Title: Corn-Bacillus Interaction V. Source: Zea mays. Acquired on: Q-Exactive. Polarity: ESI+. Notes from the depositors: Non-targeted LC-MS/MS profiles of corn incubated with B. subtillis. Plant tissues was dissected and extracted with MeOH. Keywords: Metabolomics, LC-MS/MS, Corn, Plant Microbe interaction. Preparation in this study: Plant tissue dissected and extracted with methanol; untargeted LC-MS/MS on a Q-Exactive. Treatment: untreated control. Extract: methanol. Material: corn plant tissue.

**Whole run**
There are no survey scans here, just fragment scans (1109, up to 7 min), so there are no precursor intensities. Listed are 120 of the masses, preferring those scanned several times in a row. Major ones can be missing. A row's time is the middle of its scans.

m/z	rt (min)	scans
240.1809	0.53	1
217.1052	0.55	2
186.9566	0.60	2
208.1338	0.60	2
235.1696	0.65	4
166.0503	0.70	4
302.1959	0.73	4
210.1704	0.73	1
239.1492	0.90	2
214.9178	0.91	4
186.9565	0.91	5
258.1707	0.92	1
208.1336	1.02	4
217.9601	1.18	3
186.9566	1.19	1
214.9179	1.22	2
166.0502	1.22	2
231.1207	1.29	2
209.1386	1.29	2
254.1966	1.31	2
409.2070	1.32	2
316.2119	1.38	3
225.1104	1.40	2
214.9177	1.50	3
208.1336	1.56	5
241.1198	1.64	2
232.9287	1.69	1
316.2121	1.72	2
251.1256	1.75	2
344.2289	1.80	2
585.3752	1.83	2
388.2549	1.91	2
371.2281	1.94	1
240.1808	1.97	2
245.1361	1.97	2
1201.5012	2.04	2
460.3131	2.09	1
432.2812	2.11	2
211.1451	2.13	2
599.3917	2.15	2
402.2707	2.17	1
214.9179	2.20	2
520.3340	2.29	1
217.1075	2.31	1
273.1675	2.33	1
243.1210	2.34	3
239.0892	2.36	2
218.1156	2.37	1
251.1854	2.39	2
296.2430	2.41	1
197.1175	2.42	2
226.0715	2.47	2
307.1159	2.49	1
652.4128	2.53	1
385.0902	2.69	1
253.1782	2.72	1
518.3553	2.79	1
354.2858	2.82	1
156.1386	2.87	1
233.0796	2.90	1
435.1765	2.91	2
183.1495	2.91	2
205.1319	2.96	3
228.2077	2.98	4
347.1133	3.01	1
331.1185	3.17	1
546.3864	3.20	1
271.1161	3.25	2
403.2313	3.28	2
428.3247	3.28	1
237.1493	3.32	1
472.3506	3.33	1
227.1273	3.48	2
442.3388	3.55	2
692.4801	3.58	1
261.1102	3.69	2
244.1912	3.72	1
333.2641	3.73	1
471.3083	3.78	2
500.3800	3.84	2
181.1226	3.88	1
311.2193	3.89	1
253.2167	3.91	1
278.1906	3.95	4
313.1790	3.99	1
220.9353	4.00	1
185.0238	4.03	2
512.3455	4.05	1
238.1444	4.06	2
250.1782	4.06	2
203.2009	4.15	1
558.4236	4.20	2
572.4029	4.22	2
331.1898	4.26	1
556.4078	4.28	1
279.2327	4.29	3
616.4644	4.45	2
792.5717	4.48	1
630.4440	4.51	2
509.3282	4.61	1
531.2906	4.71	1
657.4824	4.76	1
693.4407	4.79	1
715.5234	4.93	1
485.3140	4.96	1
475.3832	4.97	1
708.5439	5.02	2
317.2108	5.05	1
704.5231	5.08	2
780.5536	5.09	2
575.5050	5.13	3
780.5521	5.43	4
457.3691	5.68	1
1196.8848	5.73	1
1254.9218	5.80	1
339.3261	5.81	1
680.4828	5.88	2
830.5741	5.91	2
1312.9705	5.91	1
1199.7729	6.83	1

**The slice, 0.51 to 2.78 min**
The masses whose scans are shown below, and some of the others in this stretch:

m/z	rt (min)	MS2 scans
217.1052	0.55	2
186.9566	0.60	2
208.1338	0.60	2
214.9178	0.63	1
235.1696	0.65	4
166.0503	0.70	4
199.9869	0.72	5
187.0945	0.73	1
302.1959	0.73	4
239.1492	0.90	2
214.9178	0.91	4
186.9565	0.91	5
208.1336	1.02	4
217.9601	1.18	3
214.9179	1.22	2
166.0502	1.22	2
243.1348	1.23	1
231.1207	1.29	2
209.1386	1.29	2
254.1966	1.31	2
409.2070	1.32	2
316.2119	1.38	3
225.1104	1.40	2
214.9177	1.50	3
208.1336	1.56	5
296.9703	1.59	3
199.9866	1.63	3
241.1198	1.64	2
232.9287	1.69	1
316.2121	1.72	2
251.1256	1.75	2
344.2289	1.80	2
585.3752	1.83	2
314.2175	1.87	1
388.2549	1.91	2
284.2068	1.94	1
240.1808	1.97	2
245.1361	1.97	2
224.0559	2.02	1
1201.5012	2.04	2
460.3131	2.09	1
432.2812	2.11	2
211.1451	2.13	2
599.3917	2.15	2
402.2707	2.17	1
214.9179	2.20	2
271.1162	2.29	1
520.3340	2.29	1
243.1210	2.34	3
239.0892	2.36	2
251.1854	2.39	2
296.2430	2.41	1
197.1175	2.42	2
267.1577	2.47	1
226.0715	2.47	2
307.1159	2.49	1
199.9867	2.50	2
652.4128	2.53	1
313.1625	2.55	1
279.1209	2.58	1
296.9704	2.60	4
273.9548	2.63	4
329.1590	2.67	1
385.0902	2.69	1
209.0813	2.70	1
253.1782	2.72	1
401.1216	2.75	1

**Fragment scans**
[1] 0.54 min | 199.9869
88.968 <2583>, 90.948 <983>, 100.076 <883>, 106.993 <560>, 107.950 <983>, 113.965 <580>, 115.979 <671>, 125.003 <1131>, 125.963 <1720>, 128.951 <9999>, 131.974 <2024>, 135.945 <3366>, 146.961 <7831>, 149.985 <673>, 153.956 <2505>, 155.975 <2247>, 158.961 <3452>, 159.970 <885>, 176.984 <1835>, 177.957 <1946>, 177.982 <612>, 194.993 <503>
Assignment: Reads as inorganic or metal-containing ion.

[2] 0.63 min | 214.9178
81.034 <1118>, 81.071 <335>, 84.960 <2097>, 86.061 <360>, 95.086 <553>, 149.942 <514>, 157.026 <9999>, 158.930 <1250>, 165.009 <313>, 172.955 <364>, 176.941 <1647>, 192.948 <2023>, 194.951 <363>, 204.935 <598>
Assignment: Reads as inorganic or metal-containing ion.

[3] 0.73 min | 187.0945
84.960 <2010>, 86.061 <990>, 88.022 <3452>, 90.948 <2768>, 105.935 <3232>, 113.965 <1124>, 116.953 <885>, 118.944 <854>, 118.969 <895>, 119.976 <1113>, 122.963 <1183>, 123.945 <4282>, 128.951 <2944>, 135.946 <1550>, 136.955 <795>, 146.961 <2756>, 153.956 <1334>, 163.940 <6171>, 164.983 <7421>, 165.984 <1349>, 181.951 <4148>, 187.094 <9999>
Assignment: Reads as inorganic or metal-containing ion.

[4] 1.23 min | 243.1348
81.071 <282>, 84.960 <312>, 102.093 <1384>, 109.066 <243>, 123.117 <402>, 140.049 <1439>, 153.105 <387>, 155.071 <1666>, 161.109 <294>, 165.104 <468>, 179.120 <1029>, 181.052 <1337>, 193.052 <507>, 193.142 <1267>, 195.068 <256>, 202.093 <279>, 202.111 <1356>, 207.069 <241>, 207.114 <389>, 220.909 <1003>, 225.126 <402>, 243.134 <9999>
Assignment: Tentative composition C11H19N2O4+. A better scan would help confirm this.

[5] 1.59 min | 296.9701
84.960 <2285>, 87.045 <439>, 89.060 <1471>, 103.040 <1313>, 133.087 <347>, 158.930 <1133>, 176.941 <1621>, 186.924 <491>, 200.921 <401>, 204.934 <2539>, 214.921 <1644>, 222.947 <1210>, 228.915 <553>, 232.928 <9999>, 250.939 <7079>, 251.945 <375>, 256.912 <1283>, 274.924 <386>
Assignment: Reads as inorganic or metal-containing ion.

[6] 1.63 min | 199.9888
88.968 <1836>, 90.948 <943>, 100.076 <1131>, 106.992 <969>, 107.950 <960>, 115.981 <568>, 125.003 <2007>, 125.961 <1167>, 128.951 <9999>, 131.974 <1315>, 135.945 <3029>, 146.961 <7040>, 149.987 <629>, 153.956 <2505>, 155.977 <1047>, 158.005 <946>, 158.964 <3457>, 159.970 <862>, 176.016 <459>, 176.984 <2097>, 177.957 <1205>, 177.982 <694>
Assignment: Reads as inorganic or metal-containing ion.

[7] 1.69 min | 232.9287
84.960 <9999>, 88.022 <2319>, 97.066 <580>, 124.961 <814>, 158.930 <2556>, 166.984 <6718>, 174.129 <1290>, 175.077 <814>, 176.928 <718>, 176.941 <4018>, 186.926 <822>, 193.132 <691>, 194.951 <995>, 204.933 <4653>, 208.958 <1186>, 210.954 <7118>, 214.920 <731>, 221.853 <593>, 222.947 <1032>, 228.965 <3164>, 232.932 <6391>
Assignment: Reads as inorganic or metal-containing ion.

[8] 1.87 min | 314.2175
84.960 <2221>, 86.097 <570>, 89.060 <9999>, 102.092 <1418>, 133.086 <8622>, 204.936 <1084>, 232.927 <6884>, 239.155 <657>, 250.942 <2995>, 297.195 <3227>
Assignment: [M+NH4]+ of C13H28O7; best candidate, uncertain: hexaethylene glycol monomethyl ether, COCCOCCOCCOCCOCCOCCO.
Chance of each structure for C13H28O7 [M+NH4]+:
- hexaethylene glycol monomethyl ether, COCCOCCOCCOCCOCCOCCO (0.52)
- OCCCOCCOCCOCCOCCOCCO (0.10)
- not listed (0.38)
Annotated peaks:
- 133.086 = C6H13O3+
- 89.060 = C4H9O2+

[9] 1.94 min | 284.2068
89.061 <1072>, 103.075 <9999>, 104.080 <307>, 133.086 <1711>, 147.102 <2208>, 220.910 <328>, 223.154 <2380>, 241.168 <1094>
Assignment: [M+NH4]+ of C12H26O6; best candidate, uncertain: 2,5,8,11,14,17-Hexaoxaoctadecane, COCCOCCOCCOCCOCCOC.
Chance of each structure for C12H26O6 [M+NH4]+:
- 2,5,8,11,14,17-Hexaoxaoctadecane, COCCOCCOCCOCCOCCOC (0.54)
- not listed (0.46)
Annotated peaks:
- 223.154 = C10H23O5+ (loss of C2H7NO)
- 147.102 = C7H15O3+
- 133.086 = C6H13O3+
- 103.075 = C5H11O2+

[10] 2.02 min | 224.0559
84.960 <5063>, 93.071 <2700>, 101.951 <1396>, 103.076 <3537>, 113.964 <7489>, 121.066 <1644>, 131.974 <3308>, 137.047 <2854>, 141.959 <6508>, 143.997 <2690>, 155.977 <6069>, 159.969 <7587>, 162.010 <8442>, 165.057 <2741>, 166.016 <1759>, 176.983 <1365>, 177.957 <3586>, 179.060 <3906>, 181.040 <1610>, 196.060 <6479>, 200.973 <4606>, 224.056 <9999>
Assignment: Tentative composition C10H10NO5+. A better scan would help confirm this. Much of the strong signal is not assigned to this ion.

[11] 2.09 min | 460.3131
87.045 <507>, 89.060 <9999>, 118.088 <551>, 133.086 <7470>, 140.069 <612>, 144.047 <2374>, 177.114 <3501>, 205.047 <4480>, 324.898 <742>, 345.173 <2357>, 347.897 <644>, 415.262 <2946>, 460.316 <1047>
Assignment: Tentative composition C20H46NO10+. Likely class: Organooxygen compounds. A better scan would help confirm this.
Annotated peaks:
- 460.316 = C20H46NO10+ precursor
- 177.114 = C11H15NO+•
- 133.086 = C6H13O3+
- 89.060 = C4H9O2+
- 87.045 = C4H7O2+

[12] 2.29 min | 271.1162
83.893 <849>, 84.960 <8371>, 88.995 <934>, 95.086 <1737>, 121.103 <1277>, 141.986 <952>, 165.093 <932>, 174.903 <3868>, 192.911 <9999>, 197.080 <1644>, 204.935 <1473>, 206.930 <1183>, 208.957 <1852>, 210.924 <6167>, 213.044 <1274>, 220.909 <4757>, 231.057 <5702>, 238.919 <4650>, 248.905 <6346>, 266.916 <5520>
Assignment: Reads as inorganic or metal-containing ion.

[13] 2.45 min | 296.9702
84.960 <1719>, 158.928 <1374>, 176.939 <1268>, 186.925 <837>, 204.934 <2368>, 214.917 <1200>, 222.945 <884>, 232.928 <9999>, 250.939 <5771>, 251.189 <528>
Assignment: Reads as inorganic or metal-containing ion.

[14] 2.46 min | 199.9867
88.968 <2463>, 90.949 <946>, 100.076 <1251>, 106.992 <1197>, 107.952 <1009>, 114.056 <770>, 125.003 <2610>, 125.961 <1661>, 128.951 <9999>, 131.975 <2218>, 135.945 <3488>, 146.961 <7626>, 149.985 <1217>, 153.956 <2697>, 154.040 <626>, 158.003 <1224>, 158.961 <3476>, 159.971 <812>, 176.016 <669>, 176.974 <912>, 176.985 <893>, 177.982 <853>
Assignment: Reads as inorganic or metal-containing ion.

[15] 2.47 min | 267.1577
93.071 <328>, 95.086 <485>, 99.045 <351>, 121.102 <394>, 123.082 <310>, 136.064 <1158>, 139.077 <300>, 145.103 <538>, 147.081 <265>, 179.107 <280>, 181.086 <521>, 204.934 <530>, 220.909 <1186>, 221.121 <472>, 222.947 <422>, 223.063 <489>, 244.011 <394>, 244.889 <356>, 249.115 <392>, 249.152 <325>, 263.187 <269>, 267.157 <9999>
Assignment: Tentative composition C13H24NaO4+. This spectrum alone may not be enough to confirm it.

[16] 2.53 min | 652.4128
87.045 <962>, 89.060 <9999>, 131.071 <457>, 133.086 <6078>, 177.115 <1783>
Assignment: Likely HO-PEG14-OH, OCCOCCOCCOCCOCCOCCOCCOCCOCCOCCOCCOCCOCCOCCO (C28H58O15, [M+NH4]+).
Chance of each structure for C28H58O15 [M+NH4]+:
- HO-PEG14-OH, OCCOCCOCCOCCOCCOCCOCCOCCOCCOCCOCCOCCOCCOCCO (0.86)
- not listed (0.14)
Annotated peaks:
- 177.115 = C11H15NO+•
- 133.086 = C6H13O3+
- 131.071 = C6H11O3+
- 89.060 = C4H9O2+
- 87.045 = C4H7O2+

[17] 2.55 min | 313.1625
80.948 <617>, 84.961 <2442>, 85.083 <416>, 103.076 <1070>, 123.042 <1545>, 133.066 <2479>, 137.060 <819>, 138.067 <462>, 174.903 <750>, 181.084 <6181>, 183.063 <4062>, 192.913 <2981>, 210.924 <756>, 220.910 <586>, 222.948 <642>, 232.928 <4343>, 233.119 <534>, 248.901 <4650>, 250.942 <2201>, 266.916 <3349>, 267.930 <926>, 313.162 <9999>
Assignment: Tentative composition C14H26NaO6+. A better scan would help confirm this.

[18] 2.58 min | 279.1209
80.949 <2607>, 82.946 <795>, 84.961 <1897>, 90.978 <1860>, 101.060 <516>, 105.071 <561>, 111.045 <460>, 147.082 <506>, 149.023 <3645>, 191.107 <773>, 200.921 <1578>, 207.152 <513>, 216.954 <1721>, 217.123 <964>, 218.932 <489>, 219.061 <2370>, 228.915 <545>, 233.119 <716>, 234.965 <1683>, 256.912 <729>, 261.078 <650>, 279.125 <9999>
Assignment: Low-mass fragments fit 111.045 C6H7O2+, 101.060 C5H9O2+.

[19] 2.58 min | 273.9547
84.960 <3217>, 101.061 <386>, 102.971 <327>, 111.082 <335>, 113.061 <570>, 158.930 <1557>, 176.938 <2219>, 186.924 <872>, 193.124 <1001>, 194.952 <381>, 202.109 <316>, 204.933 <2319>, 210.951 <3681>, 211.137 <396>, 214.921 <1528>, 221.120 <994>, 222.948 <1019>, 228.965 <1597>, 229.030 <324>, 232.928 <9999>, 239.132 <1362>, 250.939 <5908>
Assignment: Reads as inorganic or metal-containing ion.

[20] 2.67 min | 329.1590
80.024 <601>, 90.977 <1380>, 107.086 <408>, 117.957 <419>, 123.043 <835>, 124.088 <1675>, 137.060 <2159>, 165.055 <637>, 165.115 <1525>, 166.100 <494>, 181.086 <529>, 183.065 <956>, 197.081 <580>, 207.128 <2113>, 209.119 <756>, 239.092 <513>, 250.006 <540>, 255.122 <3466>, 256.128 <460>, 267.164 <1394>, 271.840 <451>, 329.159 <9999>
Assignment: Tentative composition C14H26NaO7+. A better scan would help confirm this.

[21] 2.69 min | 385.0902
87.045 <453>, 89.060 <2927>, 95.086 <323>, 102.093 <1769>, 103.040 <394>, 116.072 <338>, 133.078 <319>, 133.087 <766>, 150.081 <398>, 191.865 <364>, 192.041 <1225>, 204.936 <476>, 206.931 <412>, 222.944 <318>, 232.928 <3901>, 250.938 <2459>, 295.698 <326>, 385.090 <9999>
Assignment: The ion is C18H18NaO8+. This ion alone may not settle the call.

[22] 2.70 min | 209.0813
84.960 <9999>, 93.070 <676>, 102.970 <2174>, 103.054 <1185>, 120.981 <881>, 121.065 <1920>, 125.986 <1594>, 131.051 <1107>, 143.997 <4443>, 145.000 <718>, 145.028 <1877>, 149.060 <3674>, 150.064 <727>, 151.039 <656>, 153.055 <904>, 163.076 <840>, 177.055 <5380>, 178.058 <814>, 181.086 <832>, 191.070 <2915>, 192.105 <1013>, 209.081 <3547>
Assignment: The ion is C11H13O4+. A better scan would help confirm this.

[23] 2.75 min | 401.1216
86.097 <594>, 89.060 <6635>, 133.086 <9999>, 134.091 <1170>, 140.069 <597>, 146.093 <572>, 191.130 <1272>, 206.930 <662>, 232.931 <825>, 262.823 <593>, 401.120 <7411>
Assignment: C19H22NaO8+; most likely C19H22O8 as [M+Na]+. No structure assigned. A better scan would help confirm this.
Chance of each structure for C19H22O8 [M+Na]+:
- COc1cc(CO)cc(OC)c1OC(CO)C(O)c1ccc2c(c1)OCO2 (in silico) (0.06)
- COc1cc(C(=O)C(CO)Oc2c(OC)cc(CO)cc2OC)ccc1O (in silico) (0.05)
- not listed (0.89)
Annotated peaks:
- 401.120 = C19H22NaO8+ precursor
- 133.086 = C6H13O3+
- 89.060 = C4H9O2+

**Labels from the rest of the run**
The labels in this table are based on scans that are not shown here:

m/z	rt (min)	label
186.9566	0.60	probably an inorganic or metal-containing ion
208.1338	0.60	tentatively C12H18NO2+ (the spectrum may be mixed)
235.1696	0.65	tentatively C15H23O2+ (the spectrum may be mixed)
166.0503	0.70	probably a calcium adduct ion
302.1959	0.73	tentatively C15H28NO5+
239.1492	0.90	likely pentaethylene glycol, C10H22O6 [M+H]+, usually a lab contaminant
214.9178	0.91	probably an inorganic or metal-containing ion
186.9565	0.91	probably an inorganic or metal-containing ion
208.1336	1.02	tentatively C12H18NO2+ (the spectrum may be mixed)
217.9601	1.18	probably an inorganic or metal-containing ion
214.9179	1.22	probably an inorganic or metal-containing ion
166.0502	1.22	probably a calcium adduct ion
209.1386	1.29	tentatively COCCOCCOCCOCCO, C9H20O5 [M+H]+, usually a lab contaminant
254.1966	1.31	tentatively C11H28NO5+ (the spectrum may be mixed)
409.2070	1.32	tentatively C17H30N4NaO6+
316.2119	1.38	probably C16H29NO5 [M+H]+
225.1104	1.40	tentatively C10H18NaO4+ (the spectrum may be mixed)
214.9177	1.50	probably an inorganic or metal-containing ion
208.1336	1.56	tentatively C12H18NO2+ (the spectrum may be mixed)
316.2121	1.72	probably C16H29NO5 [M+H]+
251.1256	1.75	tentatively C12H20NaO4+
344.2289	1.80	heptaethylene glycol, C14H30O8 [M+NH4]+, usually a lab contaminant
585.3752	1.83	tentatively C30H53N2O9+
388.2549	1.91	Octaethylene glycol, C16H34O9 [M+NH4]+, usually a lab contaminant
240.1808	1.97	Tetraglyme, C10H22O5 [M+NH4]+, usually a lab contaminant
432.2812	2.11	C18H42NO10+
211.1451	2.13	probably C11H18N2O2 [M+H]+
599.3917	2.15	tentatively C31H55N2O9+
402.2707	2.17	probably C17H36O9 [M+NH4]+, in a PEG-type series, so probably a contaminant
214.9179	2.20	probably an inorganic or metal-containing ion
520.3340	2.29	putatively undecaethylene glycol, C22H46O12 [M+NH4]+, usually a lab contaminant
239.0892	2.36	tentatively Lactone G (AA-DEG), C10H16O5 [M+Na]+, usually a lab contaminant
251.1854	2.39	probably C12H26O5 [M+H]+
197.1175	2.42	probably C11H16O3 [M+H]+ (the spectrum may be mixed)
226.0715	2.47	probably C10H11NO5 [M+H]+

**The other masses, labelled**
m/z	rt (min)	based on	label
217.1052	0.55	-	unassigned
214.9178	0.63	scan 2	probably an inorganic or metal-containing ion
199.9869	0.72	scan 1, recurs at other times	probably an inorganic or metal-containing ion (perhaps background, or a peak's tail)
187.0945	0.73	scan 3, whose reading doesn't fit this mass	unassigned
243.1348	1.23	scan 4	tentatively C11H19N2O4+
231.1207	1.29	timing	probably [M+Na]+ of the molecule that gives 209.1386 (tentatively COCCOCCOCCOCCO), usually a lab contaminant
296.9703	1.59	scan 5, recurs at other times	probably an inorganic or metal-containing ion (perhaps background, or a peak's tail)
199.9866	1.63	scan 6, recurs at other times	probably an inorganic or metal-containing ion (perhaps background, or a peak's tail)
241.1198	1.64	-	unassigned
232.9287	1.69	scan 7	probably an inorganic or metal-containing ion
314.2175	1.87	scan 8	tentatively hexaethylene glycol monomethyl ether, C13H28O7 [M+NH4]+, usually a lab contaminant
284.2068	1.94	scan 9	tentatively 2,5,8,11,14,17-Hexaoxaoctadecane, C12H26O6 [M+NH4]+, usually a lab contaminant
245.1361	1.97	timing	probably [M+Na]+ of the molecule that gives 240.1808 (Tetraglyme), usually a lab contaminant
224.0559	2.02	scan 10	tentatively C10H10NO5+ (the spectrum may be mixed)
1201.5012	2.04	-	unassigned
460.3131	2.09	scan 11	tentatively C20H46NO10+
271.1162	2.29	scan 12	probably an inorganic or metal-containing ion
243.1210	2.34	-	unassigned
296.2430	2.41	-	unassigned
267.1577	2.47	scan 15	tentatively C13H24NaO4+
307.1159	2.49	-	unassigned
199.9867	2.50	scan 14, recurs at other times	probably an inorganic or metal-containing ion (perhaps background, or a peak's tail)
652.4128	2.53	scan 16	likely HO-PEG14-OH, C28H58O15 [M+NH4]+, usually a lab contaminant
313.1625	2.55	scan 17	tentatively C14H26NaO6+
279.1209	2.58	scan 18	unassigned
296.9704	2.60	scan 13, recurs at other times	probably an inorganic or metal-containing ion (perhaps background, or a peak's tail)
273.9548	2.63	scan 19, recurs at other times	probably an inorganic or metal-containing ion (perhaps background, or a peak's tail)
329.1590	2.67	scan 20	tentatively C14H26NaO7+
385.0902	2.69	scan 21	probably C18H18NaO8+
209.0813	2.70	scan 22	probably C11H13O4+
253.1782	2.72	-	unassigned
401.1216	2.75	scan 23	probably C19H22O8 [M+Na]+

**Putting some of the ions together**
- At 1.29 min, 2 masses probably come from one molecule, tentatively COCCOCCOCCOCCO (C9H20O5), usually a lab contaminant: 209.1386 [M+H]+ and 231.1207 [M+Na]+.
- At 1.97 min, 2 masses probably come from one molecule, Tetraglyme (C10H22O5), usually a lab contaminant: 240.1808 [M+NH4]+ and 245.1361 [M+Na]+.